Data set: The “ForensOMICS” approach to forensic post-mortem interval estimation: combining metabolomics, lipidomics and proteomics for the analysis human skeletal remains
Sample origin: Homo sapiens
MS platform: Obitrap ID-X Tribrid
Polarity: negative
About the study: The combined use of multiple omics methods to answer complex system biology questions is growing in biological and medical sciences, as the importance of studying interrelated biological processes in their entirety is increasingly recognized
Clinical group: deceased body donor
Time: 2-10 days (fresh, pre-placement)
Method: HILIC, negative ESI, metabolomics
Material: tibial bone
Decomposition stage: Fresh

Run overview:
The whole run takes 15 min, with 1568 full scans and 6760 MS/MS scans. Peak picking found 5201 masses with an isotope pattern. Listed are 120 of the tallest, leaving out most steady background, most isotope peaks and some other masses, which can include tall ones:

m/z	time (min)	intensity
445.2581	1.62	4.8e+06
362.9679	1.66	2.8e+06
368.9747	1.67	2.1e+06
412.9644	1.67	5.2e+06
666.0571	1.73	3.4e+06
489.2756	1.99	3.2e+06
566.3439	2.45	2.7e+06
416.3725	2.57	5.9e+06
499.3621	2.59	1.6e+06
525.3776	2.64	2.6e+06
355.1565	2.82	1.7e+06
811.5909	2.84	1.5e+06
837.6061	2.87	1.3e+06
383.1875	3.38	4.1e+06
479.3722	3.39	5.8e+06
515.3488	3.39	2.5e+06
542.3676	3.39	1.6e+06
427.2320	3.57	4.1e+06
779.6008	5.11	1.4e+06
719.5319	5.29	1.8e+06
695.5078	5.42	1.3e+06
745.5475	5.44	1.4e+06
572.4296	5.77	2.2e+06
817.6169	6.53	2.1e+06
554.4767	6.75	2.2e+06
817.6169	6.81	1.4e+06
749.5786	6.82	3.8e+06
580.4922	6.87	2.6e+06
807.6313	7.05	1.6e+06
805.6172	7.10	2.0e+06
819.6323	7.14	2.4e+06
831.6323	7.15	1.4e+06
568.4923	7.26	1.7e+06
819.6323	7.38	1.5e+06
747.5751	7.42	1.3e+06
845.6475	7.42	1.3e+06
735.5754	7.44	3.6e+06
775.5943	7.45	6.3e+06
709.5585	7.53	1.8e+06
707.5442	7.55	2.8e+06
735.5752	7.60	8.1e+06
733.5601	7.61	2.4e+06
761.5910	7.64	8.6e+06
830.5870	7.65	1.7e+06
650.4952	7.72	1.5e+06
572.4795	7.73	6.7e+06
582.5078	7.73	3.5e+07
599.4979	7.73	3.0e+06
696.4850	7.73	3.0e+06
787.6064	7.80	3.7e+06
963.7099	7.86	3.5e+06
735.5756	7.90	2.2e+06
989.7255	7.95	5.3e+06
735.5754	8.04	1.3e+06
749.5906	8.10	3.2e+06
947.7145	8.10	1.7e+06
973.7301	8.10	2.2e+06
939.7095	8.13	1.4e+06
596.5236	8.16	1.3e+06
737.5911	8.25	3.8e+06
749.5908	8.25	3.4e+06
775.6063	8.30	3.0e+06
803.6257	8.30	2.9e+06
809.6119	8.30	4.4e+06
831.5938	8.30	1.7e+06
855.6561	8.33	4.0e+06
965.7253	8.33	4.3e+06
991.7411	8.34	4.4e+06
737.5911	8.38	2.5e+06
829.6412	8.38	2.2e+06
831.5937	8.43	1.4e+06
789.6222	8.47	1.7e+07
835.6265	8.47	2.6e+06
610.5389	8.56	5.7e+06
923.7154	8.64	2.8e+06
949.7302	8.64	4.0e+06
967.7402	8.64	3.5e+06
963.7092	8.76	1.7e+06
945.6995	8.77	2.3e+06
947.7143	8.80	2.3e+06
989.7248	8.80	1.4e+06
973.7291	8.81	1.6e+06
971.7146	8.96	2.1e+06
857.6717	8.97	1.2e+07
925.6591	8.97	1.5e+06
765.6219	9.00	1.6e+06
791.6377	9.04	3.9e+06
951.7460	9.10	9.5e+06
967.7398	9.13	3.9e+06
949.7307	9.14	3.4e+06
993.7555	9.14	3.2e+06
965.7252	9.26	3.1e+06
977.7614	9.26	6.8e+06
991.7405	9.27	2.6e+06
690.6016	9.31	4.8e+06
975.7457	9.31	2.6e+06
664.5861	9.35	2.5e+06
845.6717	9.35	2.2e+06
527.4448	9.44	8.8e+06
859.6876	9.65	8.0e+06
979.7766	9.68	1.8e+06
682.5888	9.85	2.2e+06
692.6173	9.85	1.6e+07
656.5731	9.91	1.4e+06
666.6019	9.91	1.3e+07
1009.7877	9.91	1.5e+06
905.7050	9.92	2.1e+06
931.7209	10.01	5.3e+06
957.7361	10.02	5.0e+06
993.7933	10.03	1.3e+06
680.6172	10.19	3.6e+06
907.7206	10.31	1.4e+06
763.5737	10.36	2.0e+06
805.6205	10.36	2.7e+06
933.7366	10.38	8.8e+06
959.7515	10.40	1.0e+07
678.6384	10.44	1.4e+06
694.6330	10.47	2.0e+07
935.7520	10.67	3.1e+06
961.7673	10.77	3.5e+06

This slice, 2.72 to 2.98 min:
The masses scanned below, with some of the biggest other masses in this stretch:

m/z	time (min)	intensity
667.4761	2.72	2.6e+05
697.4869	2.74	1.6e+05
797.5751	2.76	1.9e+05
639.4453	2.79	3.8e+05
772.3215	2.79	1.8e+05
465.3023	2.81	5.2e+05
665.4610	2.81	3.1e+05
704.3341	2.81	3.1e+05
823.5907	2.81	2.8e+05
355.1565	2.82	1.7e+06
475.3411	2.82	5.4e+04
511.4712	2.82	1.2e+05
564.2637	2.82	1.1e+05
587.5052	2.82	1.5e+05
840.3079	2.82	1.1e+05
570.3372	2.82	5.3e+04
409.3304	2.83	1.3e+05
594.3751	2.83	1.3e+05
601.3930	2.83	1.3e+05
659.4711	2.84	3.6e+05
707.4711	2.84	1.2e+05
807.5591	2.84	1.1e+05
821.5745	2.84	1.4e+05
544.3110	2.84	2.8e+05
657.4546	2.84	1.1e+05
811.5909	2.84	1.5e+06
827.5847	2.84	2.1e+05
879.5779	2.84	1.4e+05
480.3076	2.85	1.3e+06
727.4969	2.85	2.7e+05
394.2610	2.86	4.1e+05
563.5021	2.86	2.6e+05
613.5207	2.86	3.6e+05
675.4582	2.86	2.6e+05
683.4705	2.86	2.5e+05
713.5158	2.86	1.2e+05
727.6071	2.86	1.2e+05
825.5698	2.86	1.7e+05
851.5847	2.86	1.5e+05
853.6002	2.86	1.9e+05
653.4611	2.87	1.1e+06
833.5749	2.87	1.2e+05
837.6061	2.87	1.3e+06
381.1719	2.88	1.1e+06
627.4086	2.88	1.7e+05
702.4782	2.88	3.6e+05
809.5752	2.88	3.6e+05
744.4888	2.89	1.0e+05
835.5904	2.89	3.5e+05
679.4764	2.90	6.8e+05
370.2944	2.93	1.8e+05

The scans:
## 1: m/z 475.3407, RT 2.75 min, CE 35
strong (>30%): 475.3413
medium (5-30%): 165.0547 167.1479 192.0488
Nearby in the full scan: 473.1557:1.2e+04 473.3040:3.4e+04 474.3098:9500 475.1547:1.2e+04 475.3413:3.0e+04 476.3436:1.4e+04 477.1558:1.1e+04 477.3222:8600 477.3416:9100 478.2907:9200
Best ion formula, uncertain: C29H47O5-.

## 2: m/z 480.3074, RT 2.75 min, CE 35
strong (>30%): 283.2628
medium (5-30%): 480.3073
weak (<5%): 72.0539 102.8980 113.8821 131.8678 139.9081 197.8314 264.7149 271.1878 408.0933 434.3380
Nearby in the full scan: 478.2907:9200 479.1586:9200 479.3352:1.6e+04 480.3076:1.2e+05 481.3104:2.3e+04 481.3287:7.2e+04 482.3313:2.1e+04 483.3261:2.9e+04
A weak lead: LPE 18:0, C23H48NO7P, [M-H]-. Estimated probability 0.65.
Peaks: 271.1878 C15H27O4- | 283.2628 C18H35O2- | 480.3073 C23H47NO7P- (precursor)

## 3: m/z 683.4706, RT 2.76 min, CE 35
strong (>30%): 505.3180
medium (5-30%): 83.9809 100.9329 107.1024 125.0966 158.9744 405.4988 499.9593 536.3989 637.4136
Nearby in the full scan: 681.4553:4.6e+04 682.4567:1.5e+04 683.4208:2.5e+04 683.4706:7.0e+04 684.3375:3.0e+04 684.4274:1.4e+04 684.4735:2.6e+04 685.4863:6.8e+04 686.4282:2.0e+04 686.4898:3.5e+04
Best ion formula, uncertain: C38H67O10-. This ion alone may not settle the call. Some main peaks are unassigned, so the spectrum may be mixed.

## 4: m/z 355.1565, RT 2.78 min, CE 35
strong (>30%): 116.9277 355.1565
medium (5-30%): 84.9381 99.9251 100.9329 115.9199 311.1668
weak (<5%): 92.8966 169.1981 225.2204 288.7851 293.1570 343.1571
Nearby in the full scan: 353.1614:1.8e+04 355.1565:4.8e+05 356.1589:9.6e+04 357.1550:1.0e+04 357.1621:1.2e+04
Likely iron adduct ion: FeC17H31O4-. Estimated probability 0.54.

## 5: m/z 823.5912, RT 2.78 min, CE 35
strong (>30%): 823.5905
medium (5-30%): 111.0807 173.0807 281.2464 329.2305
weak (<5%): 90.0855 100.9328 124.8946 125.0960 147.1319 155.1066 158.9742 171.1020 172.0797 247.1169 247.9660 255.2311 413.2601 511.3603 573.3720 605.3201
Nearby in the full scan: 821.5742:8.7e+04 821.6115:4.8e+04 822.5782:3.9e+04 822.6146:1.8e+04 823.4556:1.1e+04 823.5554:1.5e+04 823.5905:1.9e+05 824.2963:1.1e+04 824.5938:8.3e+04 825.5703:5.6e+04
Ion C47H83O11-, likely [M-H]- of C47H84O11; structure open. Estimated probability 0.79.
Peaks: 111.0807 C7H11O- | 125.0960 C8H13O- | 155.1066 C9H15O2- | 171.1020 C9H15O3- | 173.0807 C8H13O4- | 247.1169 C11H19O6- | 255.2311 C16H31O2- | 281.2464 C18H33O2- | 329.2305 C18H33O5- | 511.3603 C29H51O7- | 823.5905 C47H83O11- (precursor)

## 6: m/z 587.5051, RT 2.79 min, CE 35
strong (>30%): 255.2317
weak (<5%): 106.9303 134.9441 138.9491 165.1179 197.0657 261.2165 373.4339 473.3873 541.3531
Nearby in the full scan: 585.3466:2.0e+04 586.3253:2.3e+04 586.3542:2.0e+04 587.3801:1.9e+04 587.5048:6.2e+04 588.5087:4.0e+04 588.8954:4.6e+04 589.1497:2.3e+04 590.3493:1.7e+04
Best ion formula, uncertain: C38H67O4-. Estimated probability 0.52.
Peaks: 255.2317 C16H31O2-

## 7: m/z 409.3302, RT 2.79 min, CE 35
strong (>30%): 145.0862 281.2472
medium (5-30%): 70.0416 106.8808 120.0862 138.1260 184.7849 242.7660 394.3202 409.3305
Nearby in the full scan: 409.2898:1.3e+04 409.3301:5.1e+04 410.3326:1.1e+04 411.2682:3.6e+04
Ion C25H45O4-, likely [M-H]- of C25H46O4; structure open. This scan alone may not settle the call. Estimated probability 0.92.
Peaks: 145.0862 C7H13O3- | 281.2472 C18H33O2- | 409.3305 C25H45O4- (precursor)

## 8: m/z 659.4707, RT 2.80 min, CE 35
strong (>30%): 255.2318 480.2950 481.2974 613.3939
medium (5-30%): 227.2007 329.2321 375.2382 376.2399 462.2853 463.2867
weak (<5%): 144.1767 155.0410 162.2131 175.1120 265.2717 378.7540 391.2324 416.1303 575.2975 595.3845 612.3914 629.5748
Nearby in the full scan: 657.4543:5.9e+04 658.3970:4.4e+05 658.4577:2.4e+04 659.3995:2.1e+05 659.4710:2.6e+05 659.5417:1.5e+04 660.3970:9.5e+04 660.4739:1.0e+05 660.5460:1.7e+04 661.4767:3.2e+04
Best ion formula, uncertain: C36H67O10-. Estimated probability 0.58.
Peaks: 227.2007 C14H27O2- | 255.2318 C16H31O2- | 329.2321 C18H33O5- | 375.2382 C19H35O7- | 463.2867 C23H43O9- | 481.2974 C23H45O10-

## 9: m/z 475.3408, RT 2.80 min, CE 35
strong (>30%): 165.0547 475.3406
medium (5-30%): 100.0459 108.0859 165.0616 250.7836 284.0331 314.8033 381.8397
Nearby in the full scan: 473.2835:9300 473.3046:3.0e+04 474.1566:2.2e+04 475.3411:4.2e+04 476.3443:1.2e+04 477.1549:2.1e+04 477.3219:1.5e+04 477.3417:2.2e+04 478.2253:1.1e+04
Best ion formula, uncertain: C29H47O5-. This scan alone may not settle the call.

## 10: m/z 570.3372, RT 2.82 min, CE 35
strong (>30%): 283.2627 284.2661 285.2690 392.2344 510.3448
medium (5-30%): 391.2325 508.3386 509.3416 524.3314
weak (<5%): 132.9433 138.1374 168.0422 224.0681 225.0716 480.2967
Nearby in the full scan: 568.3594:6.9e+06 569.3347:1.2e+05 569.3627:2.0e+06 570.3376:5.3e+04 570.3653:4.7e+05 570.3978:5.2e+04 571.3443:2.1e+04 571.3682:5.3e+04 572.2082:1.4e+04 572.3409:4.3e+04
Best ion formula, uncertain: C26H53NO10P-. This ion alone may not settle the call. The spectrum may be mixed.

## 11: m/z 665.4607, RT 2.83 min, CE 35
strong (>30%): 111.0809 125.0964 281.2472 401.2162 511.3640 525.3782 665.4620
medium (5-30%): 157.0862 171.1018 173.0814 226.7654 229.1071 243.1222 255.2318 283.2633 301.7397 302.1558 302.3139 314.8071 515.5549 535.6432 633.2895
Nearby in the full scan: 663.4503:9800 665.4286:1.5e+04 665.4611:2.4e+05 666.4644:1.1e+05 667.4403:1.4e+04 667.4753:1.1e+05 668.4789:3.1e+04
Best ion formula, uncertain: C38H65O9-.
Peaks: 111.0809 C7H11O- | 125.0964 C8H13O- | 157.0862 C8H13O3- | 171.1018 C9H15O3- | 173.0814 C8H13O4- | 229.1071 C11H17O5- | 243.1222 C12H19O5- | 255.2318 C16H31O2- | 281.2472 C18H33O2- | 283.2633 C18H35O2- | 401.2162 C20H33O8- | 511.3640 C29H51O7- | 525.3782 C30H53O7- | 665.4620 C38H65O9- (precursor)

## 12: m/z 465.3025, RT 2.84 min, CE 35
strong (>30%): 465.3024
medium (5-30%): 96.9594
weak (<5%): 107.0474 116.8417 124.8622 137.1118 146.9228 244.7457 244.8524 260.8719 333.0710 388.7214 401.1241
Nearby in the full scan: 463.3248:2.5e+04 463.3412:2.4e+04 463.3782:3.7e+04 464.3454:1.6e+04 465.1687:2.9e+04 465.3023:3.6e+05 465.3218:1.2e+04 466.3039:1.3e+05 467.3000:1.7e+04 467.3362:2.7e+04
Ion C27H45O4S-, likely [M-H]- of C27H46O4S; structure open. Estimated probability 0.71. Likely class: Steroids and steroid derivatives.
Possible structures for C27H46O4S [M-H]- (probability): 0.44 cholesterol sulfate, CC(C)CCCC(C)C1CCC2C3CC=C4CC(OS(=O)(=O)O)CCC4(C)C3CCC12C | 0.56 something else
Peaks: 96.9594 HO4S- | 465.3024 C27H45O4S- (precursor)

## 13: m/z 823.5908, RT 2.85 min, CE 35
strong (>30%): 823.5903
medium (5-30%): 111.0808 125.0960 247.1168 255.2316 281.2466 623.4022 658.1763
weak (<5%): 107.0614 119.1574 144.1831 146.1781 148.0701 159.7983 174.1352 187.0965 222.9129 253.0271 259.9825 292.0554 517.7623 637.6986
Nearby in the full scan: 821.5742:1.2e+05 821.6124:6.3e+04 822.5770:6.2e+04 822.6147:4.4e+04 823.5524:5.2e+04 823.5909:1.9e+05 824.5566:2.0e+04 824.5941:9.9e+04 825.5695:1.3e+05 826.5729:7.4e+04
Ion C47H83O11-, likely [M-H]- of C47H84O11; structure open. This scan alone may not settle the call. Estimated probability 0.78.
Peaks: 111.0808 C7H11O- | 125.0960 C8H13O- | 187.0965 C9H15O4- | 247.1168 C11H19O6- | 255.2316 C16H31O2- | 281.2466 C18H33O2- | 823.5903 C47H83O11- (precursor)

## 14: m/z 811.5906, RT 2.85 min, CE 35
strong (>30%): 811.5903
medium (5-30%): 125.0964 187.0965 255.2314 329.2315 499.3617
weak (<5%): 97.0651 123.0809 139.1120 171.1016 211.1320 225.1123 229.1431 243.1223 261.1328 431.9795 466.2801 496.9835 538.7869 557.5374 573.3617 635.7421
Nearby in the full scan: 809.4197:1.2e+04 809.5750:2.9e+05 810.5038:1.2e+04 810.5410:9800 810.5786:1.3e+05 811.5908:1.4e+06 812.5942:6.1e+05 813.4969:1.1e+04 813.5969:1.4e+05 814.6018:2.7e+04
Ion C46H83O11-, likely [M-H]- of C46H84O11; structure open. Estimated probability 0.85.
Peaks: 97.0651 C6H9O- | 123.0809 C8H11O- | 125.0964 C8H13O- | 171.1016 C9H15O3- | 187.0965 C9H15O4- | 211.1320 C12H19O3- | 229.1431 C12H21O4- | 243.1223 C12H19O5- | 255.2314 C16H31O2- | 261.1328 C12H21O6- | 329.2315 C18H33O5- | 499.3617 C28H51O7- | 573.3617 C30H53O10- | 811.5903 C46H83O11- (precursor)

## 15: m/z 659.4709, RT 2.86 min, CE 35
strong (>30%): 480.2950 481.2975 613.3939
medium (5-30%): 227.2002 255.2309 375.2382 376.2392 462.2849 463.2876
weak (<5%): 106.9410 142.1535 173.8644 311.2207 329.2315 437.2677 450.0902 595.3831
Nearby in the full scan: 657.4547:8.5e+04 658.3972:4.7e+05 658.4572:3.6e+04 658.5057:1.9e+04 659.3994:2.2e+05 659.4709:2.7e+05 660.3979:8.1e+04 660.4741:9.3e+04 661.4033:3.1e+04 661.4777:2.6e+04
Best ion formula, uncertain: C36H67O10-. Estimated probability 0.58.
Peaks: 227.2002 C14H27O2- | 255.2309 C16H31O2- | 375.2382 C19H35O7- | 463.2876 C23H43O9- | 481.2975 C23H45O10-

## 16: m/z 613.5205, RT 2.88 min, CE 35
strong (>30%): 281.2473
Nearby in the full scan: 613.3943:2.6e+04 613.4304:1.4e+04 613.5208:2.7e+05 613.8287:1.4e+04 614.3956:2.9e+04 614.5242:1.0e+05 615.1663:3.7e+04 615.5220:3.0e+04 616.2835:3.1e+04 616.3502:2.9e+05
Best ion formula, uncertain: C40H69O4-. Estimated probability 0.85.
Peaks: 281.2473 C18H33O2-

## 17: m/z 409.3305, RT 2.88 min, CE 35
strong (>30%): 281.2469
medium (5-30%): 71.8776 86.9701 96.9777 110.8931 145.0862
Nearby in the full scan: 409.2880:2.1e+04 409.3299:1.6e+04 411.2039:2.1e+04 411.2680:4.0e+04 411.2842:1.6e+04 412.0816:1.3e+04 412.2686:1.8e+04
Best ion formula, uncertain: C25H45O4-. Estimated probability 0.65. The spectrum may be mixed.
Peaks: 145.0862 C7H13O3- | 281.2469 C18H33O2-

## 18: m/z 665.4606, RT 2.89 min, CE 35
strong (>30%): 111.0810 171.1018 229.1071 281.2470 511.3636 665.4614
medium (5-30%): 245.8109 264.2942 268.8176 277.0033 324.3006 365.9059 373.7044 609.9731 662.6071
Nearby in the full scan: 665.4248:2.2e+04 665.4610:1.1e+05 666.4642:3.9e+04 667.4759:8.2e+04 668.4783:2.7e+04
Best ion formula, uncertain: C38H65O9-.
Peaks: 111.0810 C7H11O- | 171.1018 C9H15O3- | 229.1071 C11H17O5- | 281.2470 C18H33O2- | 511.3636 C29H51O7- | 665.4614 C38H65O9- (precursor)

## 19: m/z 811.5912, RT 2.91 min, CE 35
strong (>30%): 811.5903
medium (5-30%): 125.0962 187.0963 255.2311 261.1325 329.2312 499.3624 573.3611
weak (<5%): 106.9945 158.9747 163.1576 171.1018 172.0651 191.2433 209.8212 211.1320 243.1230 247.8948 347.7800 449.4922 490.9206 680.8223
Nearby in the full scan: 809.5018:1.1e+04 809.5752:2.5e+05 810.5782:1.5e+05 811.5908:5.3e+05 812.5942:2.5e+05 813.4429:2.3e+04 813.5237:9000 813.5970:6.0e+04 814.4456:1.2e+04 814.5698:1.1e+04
Ion C46H83O11-, likely [M-H]- of C46H84O11; structure open. Estimated probability 0.84.
Peaks: 125.0962 C8H13O- | 171.1018 C9H15O3- | 187.0963 C9H15O4- | 211.1320 C12H19O3- | 243.1230 C12H19O5- | 255.2311 C16H31O2- | 261.1325 C12H21O6- | 329.2312 C18H33O5- | 499.3624 C28H51O7- | 573.3611 C30H53O10- | 811.5903 C46H83O11- (precursor)

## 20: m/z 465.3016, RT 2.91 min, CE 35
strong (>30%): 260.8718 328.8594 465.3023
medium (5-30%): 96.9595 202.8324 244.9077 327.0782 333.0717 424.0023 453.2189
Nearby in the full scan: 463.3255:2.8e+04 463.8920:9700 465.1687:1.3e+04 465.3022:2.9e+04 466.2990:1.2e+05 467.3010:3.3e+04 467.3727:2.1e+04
Best ion formula, uncertain: C27H45O4S-. This scan alone may not settle the call. Some main peaks are unassigned, so the spectrum may be mixed.

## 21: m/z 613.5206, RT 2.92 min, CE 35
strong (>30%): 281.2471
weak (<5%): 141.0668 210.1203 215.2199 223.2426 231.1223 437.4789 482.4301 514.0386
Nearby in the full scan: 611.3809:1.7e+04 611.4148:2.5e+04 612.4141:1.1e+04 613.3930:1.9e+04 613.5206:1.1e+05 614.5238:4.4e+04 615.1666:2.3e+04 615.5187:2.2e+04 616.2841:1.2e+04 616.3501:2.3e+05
Best ion formula, uncertain: C40H69O4-. Estimated probability 0.65.
Peaks: 281.2471 C18H33O2-

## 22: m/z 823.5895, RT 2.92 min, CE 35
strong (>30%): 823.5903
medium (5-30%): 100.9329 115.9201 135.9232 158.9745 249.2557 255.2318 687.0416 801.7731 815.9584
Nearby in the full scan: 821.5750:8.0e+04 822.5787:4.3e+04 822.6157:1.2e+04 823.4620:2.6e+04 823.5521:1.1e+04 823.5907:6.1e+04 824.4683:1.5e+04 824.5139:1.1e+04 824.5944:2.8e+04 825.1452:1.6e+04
Best ion formula, uncertain: C47H83O11-. This scan alone may not settle the call.

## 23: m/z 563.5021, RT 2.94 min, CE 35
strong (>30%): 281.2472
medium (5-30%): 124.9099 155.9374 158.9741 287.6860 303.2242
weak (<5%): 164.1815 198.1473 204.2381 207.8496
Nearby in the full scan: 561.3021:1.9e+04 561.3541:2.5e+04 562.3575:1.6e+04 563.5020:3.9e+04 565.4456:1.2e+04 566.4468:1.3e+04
Best ion formula, uncertain: C36H67O4-. Estimated probability 0.60.
Peaks: 281.2472 C18H33O2-

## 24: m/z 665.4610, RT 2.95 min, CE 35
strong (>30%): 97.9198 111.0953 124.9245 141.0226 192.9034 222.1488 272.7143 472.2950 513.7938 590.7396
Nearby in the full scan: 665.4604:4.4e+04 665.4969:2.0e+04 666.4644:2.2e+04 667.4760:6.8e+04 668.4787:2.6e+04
Best ion formula, uncertain: C38H65O9-. This scan alone may not settle the call. Some main peaks are unassigned, so the spectrum may be mixed.

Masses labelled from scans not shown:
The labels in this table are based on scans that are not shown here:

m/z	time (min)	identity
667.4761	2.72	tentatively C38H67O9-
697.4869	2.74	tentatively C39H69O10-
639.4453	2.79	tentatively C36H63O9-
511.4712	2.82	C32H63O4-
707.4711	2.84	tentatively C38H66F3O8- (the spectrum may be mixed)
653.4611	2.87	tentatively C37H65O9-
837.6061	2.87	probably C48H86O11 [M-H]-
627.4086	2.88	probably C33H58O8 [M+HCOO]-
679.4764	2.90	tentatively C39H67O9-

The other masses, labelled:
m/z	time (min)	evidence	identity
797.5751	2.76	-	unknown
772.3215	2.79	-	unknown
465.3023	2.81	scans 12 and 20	probably C27H46O4S [M-H]-
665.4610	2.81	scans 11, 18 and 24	tentatively C38H65O9-
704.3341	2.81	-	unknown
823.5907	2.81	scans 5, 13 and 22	probably C47H84O11 [M-H]-
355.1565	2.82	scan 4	probably an iron adduct ion
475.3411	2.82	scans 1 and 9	tentatively C29H47O5-
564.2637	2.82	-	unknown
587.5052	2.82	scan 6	tentatively C38H67O4-
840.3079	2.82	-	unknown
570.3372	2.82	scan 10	tentatively C26H53NO10P- (the spectrum may be mixed)
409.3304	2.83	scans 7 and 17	probably C25H46O4 [M-H]-
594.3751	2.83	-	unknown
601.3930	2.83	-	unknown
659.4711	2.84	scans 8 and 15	tentatively C36H67O10-
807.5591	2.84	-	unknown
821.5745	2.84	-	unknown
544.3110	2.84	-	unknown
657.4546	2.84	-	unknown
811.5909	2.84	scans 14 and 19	probably C46H84O11 [M-H]-
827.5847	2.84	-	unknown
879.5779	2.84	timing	probably [M-H+HCOONa]- of the molecule that gives 811.5909 (C46H84O11)
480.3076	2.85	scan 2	tentatively LPE 18:0, C23H48NO7P [M-H]-
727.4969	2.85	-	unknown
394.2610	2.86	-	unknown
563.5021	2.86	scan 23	tentatively C36H67O4-
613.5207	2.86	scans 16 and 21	tentatively C40H69O4-
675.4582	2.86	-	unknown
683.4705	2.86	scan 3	tentatively C38H67O10- (the spectrum may be mixed)
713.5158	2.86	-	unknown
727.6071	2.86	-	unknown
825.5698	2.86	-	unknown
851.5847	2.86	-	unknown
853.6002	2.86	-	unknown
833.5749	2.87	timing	probably [M+Na-2H]- of the molecule that gives 811.5909 (C46H84O11)
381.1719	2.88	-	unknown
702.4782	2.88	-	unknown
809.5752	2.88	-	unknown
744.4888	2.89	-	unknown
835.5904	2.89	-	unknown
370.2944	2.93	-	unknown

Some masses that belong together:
- At 2.84 min, 3 masses probably come from one molecule, C46H84O11: 811.5909 [M-H]-, 833.5749 [M+Na-2H]- and 879.5779 [M-H+HCOONa]-.